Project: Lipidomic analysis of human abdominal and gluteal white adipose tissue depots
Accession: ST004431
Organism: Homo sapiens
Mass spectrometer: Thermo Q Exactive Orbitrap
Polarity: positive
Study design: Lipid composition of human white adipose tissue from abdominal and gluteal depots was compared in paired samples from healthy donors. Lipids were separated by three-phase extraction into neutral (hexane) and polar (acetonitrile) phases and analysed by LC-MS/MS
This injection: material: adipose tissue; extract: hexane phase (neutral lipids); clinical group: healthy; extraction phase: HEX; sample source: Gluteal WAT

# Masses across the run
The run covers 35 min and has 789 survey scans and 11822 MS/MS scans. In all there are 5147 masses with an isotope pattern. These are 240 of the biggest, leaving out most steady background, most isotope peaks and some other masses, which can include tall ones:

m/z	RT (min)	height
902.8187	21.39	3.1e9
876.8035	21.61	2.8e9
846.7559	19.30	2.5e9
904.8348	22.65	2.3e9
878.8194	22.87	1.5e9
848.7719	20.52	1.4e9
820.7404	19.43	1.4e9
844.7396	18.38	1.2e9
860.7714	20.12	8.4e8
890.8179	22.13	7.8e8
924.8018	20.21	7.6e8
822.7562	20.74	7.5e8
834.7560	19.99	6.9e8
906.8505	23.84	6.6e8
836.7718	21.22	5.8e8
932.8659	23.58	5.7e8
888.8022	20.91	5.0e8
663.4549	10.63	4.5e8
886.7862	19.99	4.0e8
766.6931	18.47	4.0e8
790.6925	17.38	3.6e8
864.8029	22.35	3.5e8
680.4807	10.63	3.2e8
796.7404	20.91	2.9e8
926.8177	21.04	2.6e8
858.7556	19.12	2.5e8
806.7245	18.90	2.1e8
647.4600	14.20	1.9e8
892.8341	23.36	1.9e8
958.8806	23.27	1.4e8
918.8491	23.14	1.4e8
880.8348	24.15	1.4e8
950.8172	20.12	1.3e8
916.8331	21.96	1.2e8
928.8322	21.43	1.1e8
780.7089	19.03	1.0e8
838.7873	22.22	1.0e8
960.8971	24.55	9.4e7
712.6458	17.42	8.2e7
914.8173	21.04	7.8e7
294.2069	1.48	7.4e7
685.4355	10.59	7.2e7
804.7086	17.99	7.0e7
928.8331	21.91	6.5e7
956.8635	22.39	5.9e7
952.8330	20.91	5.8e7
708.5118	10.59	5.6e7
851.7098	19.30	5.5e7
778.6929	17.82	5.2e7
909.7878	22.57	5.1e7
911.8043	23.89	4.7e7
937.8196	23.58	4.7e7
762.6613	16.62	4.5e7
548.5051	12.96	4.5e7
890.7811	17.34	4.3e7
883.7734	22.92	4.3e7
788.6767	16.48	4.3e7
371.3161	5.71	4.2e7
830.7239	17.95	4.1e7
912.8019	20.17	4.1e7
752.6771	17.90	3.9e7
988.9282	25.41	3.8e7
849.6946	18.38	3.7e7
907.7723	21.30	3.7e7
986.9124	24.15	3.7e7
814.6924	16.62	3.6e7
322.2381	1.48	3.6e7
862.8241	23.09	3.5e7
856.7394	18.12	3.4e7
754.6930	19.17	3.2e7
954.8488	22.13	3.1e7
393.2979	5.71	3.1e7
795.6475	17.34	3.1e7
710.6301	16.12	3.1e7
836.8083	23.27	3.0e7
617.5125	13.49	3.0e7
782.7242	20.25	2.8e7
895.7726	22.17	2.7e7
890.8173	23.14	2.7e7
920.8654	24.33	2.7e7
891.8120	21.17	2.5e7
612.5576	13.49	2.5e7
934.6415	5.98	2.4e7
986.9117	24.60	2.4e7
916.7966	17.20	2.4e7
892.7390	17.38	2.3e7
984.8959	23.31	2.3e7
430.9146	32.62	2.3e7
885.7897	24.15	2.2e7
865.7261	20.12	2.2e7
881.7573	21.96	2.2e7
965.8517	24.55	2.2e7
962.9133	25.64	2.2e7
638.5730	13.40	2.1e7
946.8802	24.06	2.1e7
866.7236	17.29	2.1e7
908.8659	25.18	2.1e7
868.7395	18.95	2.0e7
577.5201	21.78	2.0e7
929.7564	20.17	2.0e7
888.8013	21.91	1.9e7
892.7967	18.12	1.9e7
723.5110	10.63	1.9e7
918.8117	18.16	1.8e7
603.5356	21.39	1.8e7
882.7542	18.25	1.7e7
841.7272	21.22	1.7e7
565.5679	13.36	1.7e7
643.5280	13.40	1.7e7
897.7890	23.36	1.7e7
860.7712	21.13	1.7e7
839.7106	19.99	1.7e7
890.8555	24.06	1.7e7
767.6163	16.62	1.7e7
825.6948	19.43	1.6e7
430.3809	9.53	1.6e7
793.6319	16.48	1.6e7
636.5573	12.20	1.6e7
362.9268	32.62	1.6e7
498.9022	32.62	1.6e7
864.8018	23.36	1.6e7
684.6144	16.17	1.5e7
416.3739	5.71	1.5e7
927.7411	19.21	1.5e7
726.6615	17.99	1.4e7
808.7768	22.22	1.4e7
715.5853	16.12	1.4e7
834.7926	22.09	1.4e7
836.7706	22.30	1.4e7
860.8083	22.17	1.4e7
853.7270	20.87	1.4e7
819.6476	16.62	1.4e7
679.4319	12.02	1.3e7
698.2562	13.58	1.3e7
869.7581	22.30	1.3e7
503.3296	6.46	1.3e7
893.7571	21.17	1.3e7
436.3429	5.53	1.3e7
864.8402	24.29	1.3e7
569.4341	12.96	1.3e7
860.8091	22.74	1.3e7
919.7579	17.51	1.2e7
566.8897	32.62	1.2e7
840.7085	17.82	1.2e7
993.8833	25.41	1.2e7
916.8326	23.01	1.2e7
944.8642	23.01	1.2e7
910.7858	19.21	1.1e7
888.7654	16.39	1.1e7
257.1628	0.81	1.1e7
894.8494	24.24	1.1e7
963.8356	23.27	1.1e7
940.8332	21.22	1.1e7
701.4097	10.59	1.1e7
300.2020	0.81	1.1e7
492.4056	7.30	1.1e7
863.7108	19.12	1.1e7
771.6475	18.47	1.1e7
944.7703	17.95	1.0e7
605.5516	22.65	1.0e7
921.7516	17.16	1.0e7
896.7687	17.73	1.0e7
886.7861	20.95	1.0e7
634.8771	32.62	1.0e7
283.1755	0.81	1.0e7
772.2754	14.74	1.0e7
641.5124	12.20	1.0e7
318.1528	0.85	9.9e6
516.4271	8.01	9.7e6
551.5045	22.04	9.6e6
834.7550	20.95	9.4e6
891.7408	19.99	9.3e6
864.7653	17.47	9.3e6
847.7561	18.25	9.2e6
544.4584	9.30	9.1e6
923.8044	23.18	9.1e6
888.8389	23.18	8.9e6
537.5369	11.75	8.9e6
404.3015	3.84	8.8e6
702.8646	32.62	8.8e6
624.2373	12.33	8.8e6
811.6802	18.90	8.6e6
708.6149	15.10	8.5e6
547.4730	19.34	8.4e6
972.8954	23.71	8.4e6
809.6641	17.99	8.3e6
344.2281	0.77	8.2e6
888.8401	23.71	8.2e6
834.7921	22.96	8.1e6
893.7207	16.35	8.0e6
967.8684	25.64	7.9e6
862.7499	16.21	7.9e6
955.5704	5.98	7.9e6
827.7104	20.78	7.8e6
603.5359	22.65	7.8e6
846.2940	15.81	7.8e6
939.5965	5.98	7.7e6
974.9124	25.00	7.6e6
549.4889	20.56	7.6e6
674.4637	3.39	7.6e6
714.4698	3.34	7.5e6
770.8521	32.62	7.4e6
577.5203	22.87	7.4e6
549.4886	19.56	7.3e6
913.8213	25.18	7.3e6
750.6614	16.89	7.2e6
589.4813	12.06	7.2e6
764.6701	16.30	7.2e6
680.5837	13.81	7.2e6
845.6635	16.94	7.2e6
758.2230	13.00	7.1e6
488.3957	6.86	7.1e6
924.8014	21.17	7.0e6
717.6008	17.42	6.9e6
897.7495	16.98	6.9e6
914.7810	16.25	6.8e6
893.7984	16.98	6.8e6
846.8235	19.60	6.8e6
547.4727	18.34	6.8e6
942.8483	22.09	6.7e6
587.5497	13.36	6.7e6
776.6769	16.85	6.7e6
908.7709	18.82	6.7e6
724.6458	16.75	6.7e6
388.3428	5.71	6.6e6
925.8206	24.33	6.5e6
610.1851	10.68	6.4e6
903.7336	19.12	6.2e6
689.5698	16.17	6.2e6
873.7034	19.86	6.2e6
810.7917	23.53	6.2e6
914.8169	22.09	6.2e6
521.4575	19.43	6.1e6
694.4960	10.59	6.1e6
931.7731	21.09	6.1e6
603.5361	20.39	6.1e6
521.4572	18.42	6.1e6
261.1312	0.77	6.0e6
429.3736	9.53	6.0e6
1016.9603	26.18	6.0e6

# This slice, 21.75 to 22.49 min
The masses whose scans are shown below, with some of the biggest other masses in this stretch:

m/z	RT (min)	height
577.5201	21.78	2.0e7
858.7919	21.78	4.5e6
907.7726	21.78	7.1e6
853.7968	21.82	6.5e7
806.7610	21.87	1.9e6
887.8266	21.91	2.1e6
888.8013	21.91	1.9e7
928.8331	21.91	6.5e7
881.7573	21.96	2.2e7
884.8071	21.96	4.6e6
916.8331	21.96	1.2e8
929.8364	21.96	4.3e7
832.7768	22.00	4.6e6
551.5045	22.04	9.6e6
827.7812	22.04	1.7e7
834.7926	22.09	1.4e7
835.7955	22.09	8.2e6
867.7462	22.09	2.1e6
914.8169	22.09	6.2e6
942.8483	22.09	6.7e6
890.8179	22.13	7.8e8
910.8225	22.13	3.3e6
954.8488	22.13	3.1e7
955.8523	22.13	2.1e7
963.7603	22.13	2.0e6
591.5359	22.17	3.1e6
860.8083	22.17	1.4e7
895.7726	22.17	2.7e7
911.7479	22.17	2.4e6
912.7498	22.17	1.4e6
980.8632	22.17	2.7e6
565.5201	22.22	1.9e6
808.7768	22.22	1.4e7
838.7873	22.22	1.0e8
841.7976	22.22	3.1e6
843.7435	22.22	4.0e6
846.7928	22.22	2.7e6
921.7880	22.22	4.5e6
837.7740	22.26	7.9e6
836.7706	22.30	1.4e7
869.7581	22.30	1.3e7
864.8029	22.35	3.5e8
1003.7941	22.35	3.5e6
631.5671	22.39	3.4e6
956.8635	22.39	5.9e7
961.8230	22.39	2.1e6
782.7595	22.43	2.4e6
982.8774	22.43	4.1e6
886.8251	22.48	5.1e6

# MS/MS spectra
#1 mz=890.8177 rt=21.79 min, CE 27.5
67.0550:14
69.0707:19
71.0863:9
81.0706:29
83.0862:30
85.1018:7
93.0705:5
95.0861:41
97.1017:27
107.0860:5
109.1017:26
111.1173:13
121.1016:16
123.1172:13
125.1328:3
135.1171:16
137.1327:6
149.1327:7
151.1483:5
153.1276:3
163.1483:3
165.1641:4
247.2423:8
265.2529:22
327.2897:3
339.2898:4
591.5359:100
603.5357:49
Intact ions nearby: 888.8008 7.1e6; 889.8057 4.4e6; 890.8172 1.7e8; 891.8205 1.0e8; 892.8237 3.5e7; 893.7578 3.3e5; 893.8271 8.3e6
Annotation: triacylglycerol; TG 53:2; C56H104O6; [M+NH4]+.
Peak formulas, by exact mass: 67.0550 = C5H7+ | 69.0707 = C5H9+ | 71.0863 = C5H11+ | 81.0706 = C6H9+ | 83.0862 = C6H11+ | 85.1018 = C6H13+ | 93.0705 = C7H9+ | 95.0861 = C7H11+ | 97.1017 = C7H13+ | 107.0860 = C8H11+ | 109.1017 = C8H13+ | 111.1173 = C8H15+ | 151.1483 = C11H19+ | 165.1641 = C12H21+ | 247.2423 = C18H31+ | 265.2529 = C18H33O+ | 591.5359 = C38H71O4+ | 603.5357 = C39H71O4+

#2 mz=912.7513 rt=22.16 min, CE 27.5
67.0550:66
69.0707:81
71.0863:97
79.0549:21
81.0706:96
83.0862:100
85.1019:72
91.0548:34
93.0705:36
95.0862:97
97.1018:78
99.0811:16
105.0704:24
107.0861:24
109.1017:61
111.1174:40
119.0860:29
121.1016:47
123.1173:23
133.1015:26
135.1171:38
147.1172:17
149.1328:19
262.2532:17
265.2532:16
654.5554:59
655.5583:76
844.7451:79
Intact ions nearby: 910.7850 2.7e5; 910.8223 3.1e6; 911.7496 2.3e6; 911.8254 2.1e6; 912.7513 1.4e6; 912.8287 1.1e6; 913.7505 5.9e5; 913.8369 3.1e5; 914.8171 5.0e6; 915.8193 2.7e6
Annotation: Fragments with one fitting formula: 147.1172 C11H15+, 133.1015 C10H13+, 119.0860 C9H11+, 111.1174 C8H15+, 109.1017 C8H13+, 107.0861 C8H11+, 105.0704 C8H9+, 99.0811 C6H11O+, 97.1018 C7H13+, 95.0862 C7H11+, 93.0705 C7H9+, 91.0548 C7H7+, 85.1019 C6H13+, 83.0862 C6H11+, 81.0706 C6H9+, 79.0549 C6H7+, 71.0863 C5H11+, 69.0707 C5H9+, 67.0550 C5H7+. Often a marker: 91.0548 (benzyl or tropylium); isomers are possible. Formula: undetermined. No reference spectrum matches.

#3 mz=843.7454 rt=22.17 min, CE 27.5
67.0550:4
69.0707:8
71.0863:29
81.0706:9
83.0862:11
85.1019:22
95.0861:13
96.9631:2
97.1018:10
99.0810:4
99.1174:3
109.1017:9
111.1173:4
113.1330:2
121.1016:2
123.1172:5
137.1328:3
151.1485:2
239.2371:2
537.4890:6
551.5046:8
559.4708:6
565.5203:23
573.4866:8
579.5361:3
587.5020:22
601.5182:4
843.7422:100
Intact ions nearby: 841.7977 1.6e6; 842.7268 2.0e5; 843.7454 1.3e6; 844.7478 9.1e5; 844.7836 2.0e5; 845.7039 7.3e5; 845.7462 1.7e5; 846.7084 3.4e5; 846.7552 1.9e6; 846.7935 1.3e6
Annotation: Tentative composition C52H100NaO6+.
Peak formulas, by exact mass: 67.0550 = C5H7+ | 69.0707 = C5H9+ | 71.0863 = C5H11+ | 81.0706 = C6H9+ | 83.0862 = C6H11+ | 85.1019 = C6H13+ | 95.0861 = C7H11+ | 97.1018 = C7H13+ | 99.0810 = C6H11O+ | 99.1174 = C7H15+ | 109.1017 = C8H13+ | 111.1173 = C8H15+ | 113.1330 = C8H17+ | 151.1485 = C11H19+ | 239.2371 = C16H31O+ | 559.4708 = C34H64NaO4+ | 573.4866 = C35H66NaO4+ | 587.5020 = C36H68NaO4+ | 601.5182 = C37H70NaO4+ | 843.7422 = C52H100NaO6+ precursor

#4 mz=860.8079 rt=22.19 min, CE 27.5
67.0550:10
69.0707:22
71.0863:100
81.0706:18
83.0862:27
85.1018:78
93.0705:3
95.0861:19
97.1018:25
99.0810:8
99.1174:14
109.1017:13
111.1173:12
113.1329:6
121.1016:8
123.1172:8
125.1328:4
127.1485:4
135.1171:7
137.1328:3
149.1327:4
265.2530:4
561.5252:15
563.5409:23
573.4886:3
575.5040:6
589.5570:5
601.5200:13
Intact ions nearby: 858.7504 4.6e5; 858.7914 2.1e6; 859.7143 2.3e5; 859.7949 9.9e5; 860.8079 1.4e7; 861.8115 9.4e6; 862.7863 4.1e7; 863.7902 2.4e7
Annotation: C55H106NO5+; most likely C55H102O5 as [M+NH4]+. No structure assigned. Likely class: Glycerolipids.
Peak formulas, by exact mass: 67.0550 = C5H7+ | 69.0707 = C5H9+ | 71.0863 = C5H11+ | 81.0706 = C6H9+ | 83.0862 = C6H11+ | 85.1018 = C6H13+ | 95.0861 = C7H11+ | 97.1018 = C7H13+ | 99.0810 = C6H11O+ | 99.1174 = C7H15+ | 109.1017 = C8H13+ | 111.1173 = C8H15+ | 113.1329 = C8H17+ | 561.5252 = C37H69O3+ | 563.5409 = C37H71O3+ | 589.5570 = C39H73O3+

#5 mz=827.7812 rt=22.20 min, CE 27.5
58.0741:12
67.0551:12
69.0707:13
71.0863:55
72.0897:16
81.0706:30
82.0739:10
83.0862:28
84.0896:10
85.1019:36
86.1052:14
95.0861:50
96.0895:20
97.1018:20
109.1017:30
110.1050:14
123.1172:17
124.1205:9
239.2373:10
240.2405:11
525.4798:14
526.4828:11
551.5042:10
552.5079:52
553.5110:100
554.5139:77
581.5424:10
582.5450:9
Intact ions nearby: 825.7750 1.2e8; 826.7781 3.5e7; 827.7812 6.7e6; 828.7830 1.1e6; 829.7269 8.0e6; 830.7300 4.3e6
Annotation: Fragments with one fitting formula: 109.1017 C8H13+, 97.1018 C7H13+, 95.0861 C7H11+, 85.1019 C6H13+, 83.0862 C6H11+, 81.0706 C6H9+, 71.0863 C5H11+, 69.0707 C5H9+, 67.0551 C5H7+. Formula: undetermined. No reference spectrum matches.

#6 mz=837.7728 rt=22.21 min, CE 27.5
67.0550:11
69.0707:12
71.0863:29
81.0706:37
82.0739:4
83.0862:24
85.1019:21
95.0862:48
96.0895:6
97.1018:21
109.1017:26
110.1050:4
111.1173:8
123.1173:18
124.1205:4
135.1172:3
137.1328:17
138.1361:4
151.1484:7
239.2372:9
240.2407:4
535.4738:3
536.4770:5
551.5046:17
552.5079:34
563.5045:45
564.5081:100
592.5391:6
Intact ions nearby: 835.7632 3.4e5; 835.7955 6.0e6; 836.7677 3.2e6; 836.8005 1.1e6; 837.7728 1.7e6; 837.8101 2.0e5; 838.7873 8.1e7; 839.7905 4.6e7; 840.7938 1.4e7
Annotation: Composition C52H102NO6+; not identified further. Likely class: Glycerolipids. The selected precursor is its M+1 isotope peak.

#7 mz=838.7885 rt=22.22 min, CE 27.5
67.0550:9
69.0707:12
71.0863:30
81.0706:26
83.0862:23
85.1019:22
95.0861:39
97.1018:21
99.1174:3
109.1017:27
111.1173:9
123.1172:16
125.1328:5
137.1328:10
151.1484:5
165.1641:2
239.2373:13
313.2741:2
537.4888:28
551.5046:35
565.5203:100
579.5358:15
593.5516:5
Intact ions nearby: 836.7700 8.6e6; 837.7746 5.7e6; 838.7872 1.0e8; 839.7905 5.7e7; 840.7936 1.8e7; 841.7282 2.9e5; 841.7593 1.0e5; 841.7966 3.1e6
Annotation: triacylglycerol; TG 49:0; C52H100O6; [M+NH4]+. Only the total of carbons and double bonds is known.
Peak formulas, by exact mass: 67.0550 = C5H7+ | 69.0707 = C5H9+ | 71.0863 = C5H11+ | 81.0706 = C6H9+ | 83.0862 = C6H11+ | 85.1019 = C6H13+ | 95.0861 = C7H11+ | 97.1018 = C7H13+ | 109.1017 = C8H13+ | 111.1173 = C8H15+ | 125.1328 = C9H17+ | 151.1484 = C11H19+ | 239.2373 = C16H31O+ | 537.4888 = C34H65O4+ | 551.5046 = C35H67O4+ | 565.5203 = C36H69O4+ | 579.5358 = C37H71O4+ | 593.5516 = C38H73O4+

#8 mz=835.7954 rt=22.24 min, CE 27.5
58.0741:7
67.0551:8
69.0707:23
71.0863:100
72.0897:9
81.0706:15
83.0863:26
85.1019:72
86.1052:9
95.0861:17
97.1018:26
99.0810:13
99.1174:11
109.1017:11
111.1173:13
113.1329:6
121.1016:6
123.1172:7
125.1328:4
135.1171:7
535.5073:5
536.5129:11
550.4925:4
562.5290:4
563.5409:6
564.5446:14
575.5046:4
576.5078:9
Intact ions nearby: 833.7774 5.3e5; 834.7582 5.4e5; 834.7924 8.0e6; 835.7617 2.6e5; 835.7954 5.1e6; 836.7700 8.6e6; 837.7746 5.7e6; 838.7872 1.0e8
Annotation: Tentative composition C53H104NO5+.

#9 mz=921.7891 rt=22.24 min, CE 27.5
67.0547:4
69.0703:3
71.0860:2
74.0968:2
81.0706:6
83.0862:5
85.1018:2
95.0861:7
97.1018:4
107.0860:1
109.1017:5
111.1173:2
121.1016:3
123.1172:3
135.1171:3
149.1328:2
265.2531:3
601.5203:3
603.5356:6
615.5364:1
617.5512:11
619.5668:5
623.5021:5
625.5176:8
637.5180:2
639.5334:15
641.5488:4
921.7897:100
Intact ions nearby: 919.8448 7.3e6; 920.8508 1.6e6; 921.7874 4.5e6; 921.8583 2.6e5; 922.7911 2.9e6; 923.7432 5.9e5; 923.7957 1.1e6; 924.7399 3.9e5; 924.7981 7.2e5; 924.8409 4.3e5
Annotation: Tentative composition C58H106NaO6+.
Peak formulas, by exact mass: 67.0547 = C5H7+ | 69.0703 = C5H9+ | 71.0860 = C5H11+ | 81.0706 = C6H9+ | 83.0862 = C6H11+ | 85.1018 = C6H13+ | 95.0861 = C7H11+ | 97.1018 = C7H13+ | 107.0860 = C8H11+ | 109.1017 = C8H13+ | 111.1173 = C8H15+ | 265.2531 = C18H33O+ | 623.5021 = C39H68NaO4+ | 625.5176 = C39H70NaO4+ | 637.5180 = C40H70NaO4+ | 639.5334 = C40H72NaO4+ | 641.5488 = C40H74NaO4+ | 921.7897 = C58H106NaO6+ precursor

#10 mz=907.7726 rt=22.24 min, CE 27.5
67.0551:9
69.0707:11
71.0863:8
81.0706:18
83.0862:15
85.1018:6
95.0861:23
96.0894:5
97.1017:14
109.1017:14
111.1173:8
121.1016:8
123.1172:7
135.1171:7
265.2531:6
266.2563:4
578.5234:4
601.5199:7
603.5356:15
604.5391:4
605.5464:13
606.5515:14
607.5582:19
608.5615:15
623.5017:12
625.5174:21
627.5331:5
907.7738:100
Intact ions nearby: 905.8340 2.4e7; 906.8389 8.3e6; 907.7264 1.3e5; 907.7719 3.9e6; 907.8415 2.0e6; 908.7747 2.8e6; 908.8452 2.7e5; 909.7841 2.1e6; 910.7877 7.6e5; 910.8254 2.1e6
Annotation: C57H104NaO6+; most likely C57H104O6 as [M+Na]+. No structure assigned. Likely class: Glycerolipids.
Peak formulas, by exact mass: 67.0551 = C5H7+ | 69.0707 = C5H9+ | 71.0863 = C5H11+ | 81.0706 = C6H9+ | 83.0862 = C6H11+ | 85.1018 = C6H13+ | 95.0861 = C7H11+ | 97.1017 = C7H13+ | 109.1017 = C8H13+ | 111.1173 = C8H15+ | 265.2531 = C18H33O+ | 623.5017 = C39H68NaO4+ | 625.5174 = C39H70NaO4+ | 627.5331 = C39H72NaO4+ | 907.7738 = C57H104NaO6+ precursor

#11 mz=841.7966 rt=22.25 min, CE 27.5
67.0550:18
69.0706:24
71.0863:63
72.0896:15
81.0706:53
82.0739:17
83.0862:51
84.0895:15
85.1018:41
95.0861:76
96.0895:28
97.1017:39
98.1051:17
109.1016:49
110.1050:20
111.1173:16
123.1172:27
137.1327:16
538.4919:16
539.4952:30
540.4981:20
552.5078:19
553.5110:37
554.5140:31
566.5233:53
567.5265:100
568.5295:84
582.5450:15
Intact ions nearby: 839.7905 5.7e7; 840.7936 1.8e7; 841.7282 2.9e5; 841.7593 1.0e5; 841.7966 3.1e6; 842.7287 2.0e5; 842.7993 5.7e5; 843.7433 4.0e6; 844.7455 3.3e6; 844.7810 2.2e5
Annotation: Fragments with one fitting formula: 111.1173 C8H15+, 109.1016 C8H13+, 97.1017 C7H13+, 95.0861 C7H11+, 85.1018 C6H13+, 83.0862 C6H11+, 81.0706 C6H9+, 71.0863 C5H11+, 69.0706 C5H9+, 67.0550 C5H7+. Formula: undetermined. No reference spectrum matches.

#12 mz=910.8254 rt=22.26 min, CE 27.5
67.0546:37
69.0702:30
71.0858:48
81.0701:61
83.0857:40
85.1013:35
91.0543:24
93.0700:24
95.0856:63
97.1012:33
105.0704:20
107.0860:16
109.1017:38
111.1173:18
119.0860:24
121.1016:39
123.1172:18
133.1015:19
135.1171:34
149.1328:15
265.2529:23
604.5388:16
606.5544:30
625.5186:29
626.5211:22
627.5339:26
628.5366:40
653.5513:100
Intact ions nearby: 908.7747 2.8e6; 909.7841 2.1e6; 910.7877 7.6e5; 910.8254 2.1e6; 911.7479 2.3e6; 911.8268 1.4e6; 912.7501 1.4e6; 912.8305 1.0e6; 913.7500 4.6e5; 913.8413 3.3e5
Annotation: Tentative composition C59H108NO5+.
Peak formulas, by exact mass: 67.0546 = C5H7+ | 69.0702 = C5H9+ | 71.0858 = C5H11+ | 81.0701 = C6H9+ | 83.0857 = C6H11+ | 85.1013 = C6H13+ | 91.0543 = C7H7+ | 93.0700 = C7H9+ | 95.0856 = C7H11+ | 97.1012 = C7H13+ | 105.0704 = C8H9+ | 107.0860 = C8H11+ | 109.1017 = C8H13+ | 111.1173 = C8H15+ | 119.0860 = C9H11+ | 133.1015 = C10H13+ | 265.2529 = C18H33O+ | 653.5513 = C43H73O4+

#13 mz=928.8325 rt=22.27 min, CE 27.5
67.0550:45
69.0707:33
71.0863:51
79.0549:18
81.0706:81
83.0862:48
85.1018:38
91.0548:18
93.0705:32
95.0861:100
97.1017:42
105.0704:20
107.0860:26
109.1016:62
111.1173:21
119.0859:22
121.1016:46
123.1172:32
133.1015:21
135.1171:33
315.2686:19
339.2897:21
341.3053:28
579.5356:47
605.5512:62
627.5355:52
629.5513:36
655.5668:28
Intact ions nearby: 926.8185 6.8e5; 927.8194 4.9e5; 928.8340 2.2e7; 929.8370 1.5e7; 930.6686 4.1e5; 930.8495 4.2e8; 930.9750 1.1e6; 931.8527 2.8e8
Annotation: Lipid: TG 56:4 (C59H106O6, [M+NH4]+). Only the total of carbons and double bonds is known.
Peak formulas, by exact mass: 67.0550 = C5H7+ | 69.0707 = C5H9+ | 71.0863 = C5H11+ | 79.0549 = C6H7+ | 81.0706 = C6H9+ | 83.0862 = C6H11+ | 85.1018 = C6H13+ | 91.0548 = C7H7+ | 93.0705 = C7H9+ | 95.0861 = C7H11+ | 97.1017 = C7H13+ | 105.0704 = C8H9+ | 107.0860 = C8H11+ | 109.1016 = C8H13+ | 111.1173 = C8H15+ | 119.0859 = C9H11+ | 133.1015 = C10H13+ | 579.5356 = C37H71O4+ | 605.5512 = C39H73O4+ | 627.5355 = C41H71O4+ | 629.5513 = C41H73O4+ | 655.5668 = C43H75O4+

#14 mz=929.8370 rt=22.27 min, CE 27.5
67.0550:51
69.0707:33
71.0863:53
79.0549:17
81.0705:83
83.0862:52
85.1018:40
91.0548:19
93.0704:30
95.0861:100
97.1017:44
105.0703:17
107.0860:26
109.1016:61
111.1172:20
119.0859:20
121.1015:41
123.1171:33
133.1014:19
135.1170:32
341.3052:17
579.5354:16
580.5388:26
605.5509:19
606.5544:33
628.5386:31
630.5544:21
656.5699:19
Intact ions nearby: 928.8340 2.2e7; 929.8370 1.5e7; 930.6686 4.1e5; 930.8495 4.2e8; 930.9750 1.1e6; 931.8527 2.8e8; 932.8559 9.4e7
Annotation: Tentative composition C59H110NO6+.

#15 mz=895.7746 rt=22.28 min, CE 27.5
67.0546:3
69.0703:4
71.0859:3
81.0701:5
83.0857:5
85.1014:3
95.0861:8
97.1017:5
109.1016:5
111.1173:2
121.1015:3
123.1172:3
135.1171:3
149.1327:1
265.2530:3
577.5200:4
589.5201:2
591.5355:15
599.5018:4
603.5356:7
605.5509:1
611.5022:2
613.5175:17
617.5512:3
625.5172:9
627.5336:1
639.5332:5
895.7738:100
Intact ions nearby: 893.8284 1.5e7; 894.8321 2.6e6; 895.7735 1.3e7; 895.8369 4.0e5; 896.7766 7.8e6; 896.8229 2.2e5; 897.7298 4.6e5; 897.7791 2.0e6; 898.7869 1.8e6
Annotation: This mass peaks at the same time as that of scan 1, and the two masses fit one molecule, C56H104O6, as [M+NH4]+ there and [M+Na]+ here. So this ion is probably C56H104NaO6+.
Peak formulas, by exact mass: 67.0546 = C5H7+ | 69.0703 = C5H9+ | 71.0859 = C5H11+ | 81.0701 = C6H9+ | 83.0857 = C6H11+ | 85.1014 = C6H13+ | 95.0861 = C7H11+ | 97.1017 = C7H13+ | 109.1016 = C8H13+ | 111.1173 = C8H15+ | 265.2530 = C18H33O+ | 599.5018 = C37H68NaO4+ | 605.5509 = C37H74NaO4+ | 611.5022 = C38H68NaO4+ | 613.5175 = C38H70NaO4+ | 627.5336 = C39H72NaO4+ | 639.5332 = C40H72NaO4+ | 895.7738 = C56H104NaO6+ precursor

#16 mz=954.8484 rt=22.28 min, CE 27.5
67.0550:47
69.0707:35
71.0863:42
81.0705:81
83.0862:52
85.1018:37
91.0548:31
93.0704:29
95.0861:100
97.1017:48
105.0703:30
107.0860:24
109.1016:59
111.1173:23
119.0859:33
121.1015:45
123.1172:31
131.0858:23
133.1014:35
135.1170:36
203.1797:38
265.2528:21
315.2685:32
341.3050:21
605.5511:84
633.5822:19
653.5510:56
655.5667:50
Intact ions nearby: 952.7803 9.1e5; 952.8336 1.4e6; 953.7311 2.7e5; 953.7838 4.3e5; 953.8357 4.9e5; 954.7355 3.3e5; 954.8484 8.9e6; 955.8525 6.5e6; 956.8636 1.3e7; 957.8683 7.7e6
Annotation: Level 3: TG 58:5 | C61H108O6 | [M+NH4]+.
Peak formulas, by exact mass: 67.0550 = C5H7+ | 69.0707 = C5H9+ | 71.0863 = C5H11+ | 81.0705 = C6H9+ | 83.0862 = C6H11+ | 85.1018 = C6H13+ | 91.0548 = C7H7+ | 93.0704 = C7H9+ | 95.0861 = C7H11+ | 97.1017 = C7H13+ | 105.0703 = C8H9+ | 107.0860 = C8H11+ | 109.1016 = C8H13+ | 111.1173 = C8H15+ | 119.0859 = C9H11+ | 131.0858 = C10H11+ | 133.1014 = C10H13+ | 203.1797 = C15H23+ | 605.5511 = C39H73O4+

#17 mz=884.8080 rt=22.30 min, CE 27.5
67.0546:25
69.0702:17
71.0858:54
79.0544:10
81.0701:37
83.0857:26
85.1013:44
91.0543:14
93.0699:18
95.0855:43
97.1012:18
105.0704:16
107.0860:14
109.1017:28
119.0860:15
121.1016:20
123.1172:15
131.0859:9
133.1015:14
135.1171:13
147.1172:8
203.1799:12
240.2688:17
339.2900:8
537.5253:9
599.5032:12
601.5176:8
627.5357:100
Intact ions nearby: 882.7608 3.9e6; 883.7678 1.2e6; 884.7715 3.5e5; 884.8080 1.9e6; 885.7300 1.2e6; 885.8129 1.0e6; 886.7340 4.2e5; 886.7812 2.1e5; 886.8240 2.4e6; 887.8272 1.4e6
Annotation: Composition C57H106NO5+; not identified further. This ion alone may not settle the call.
Peak formulas, by exact mass: 67.0546 = C5H7+ | 69.0702 = C5H9+ | 71.0858 = C5H11+ | 79.0544 = C6H7+ | 81.0701 = C6H9+ | 83.0857 = C6H11+ | 85.1013 = C6H13+ | 91.0543 = C7H7+ | 93.0699 = C7H9+ | 95.0855 = C7H11+ | 97.1012 = C7H13+ | 105.0704 = C8H9+ | 107.0860 = C8H11+ | 109.1017 = C8H13+ | 119.0860 = C9H11+ | 131.0859 = C10H11+ | 133.1015 = C10H13+ | 147.1172 = C11H15+ | 203.1799 = C15H23+ | 240.2688 = C16H34N+ | 339.2900 = C21H39O3+ | 537.5253 = C35H69O3+ | 627.5357 = C41H71O4+

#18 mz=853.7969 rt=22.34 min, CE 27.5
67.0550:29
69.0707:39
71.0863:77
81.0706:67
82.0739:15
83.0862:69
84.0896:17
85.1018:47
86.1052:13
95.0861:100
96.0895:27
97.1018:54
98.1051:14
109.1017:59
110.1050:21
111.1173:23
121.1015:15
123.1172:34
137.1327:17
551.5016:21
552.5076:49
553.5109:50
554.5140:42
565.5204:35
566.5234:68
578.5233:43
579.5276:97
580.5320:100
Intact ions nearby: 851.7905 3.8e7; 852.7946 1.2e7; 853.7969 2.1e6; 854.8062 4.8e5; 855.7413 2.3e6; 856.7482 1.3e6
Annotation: Composition C52H105N2O6+; not identified further. This ion alone may not settle the call.
Peak formulas, by exact mass: 67.0550 = C5H7+ | 69.0707 = C5H9+ | 71.0863 = C5H11+ | 81.0706 = C6H9+ | 83.0862 = C6H11+ | 85.1018 = C6H13+ | 95.0861 = C7H11+ | 97.1018 = C7H13+ | 109.1017 = C8H13+ | 111.1173 = C8H15+ | 565.5204 = C36H69O4+ | 580.5320 = C36H70NO4+

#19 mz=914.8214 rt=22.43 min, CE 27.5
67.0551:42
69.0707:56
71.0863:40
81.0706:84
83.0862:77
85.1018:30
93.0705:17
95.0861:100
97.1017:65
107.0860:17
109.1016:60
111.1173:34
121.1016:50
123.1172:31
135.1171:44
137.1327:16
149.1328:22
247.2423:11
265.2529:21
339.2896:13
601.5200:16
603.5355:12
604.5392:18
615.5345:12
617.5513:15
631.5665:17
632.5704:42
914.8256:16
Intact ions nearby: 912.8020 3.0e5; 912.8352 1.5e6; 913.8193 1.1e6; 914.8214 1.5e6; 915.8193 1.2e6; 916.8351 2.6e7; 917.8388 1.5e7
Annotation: Tentative composition C58H108NO6+.
Peak formulas, by exact mass: 67.0551 = C5H7+ | 69.0707 = C5H9+ | 71.0863 = C5H11+ | 81.0706 = C6H9+ | 83.0862 = C6H11+ | 85.1018 = C6H13+ | 93.0705 = C7H9+ | 95.0861 = C7H11+ | 97.1017 = C7H13+ | 107.0860 = C8H11+ | 109.1016 = C8H13+ | 111.1173 = C8H15+ | 247.2423 = C18H31+ | 265.2529 = C18H33O+ | 601.5200 = C39H69O4+ | 603.5355 = C39H71O4+ | 617.5513 = C40H73O4+ | 914.8256 = C58H108NO6+ precursor

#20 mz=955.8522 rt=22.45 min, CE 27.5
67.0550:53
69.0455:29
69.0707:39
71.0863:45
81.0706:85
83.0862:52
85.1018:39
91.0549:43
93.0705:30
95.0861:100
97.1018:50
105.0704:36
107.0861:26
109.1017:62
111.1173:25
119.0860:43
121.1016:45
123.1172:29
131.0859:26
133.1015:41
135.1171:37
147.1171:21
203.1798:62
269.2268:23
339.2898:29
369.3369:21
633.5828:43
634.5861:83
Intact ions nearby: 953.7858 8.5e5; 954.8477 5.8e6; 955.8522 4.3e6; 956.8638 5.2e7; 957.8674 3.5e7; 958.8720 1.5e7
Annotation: Tentative composition C61H112NO6+.

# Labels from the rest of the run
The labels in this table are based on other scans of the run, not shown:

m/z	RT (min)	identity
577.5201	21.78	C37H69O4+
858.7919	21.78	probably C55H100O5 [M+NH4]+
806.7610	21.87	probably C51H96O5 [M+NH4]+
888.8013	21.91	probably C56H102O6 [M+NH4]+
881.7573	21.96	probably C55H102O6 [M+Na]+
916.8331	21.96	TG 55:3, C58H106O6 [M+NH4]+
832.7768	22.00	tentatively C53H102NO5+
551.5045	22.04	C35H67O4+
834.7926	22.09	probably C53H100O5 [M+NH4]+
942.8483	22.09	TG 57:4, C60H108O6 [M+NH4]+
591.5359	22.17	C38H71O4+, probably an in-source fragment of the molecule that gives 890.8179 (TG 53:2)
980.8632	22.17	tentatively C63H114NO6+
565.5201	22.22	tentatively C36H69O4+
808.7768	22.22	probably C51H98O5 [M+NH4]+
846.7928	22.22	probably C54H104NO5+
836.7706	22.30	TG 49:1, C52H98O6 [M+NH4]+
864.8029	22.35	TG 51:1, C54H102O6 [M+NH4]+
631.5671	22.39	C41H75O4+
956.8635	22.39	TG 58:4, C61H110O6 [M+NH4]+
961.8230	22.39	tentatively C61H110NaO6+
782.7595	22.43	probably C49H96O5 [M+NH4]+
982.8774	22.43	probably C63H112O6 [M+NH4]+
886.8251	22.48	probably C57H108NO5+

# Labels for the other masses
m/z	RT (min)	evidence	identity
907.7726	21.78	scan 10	probably C57H104O6 [M+Na]+
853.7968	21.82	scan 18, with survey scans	probably an isotope peak of 850.7879, and not the ion that its scan alone suggests
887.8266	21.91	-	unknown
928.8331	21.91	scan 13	TG 56:4, C59H106O6 [M+NH4]+
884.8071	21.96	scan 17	probably C57H106NO5+
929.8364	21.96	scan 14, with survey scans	probably an isotope peak of 928.8331
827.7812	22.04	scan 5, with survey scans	probably an isotope peak of 824.7719
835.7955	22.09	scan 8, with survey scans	probably an isotope peak of 834.7926
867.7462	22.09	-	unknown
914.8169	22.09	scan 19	tentatively C58H108NO6+
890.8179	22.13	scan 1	TG 53:2, C56H104O6 [M+NH4]+
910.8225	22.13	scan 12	tentatively C59H108NO5+
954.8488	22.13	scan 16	TG 58:5, C61H108O6 [M+NH4]+
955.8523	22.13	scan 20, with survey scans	probably an isotope peak of 954.8488
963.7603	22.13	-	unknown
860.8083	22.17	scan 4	probably C55H102O5 [M+NH4]+
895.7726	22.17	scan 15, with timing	probably [M+Na]+ of the molecule that gives 890.8179 (TG 53:2)
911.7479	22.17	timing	probably [M+K]+ of the molecule that gives 890.8179 (TG 53:2)
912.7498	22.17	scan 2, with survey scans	probably an isotope peak of 911.7479
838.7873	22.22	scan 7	TG 49:0, C52H100O6 [M+NH4]+
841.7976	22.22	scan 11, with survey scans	probably an isotope peak of 838.7873
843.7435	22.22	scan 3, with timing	probably [M+Na]+ of the molecule that gives 838.7873 (TG 49:0)
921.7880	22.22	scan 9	tentatively C58H106NaO6+
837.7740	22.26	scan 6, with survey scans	probably an isotope peak of 836.7706
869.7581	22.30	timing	probably [M+Na]+ of the molecule that gives 864.8029 (TG 51:1)
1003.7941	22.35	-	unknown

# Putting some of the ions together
- At 22.13 min, 4 masses probably come from one molecule, TG 53:2 (C56H104O6): 890.8179 [M+NH4]+, 895.7726 [M+Na]+, 911.7479 [M+K]+ and 591.5359 fragment.
- At 22.22 min, 2 masses probably come from one molecule, TG 49:0 (C52H100O6): 838.7873 [M+NH4]+ and 843.7435 [M+Na]+.
- At 22.35 min, 2 masses probably come from one molecule, TG 51:1 (C54H102O6): 864.8029 [M+NH4]+ and 869.7581 [M+Na]+.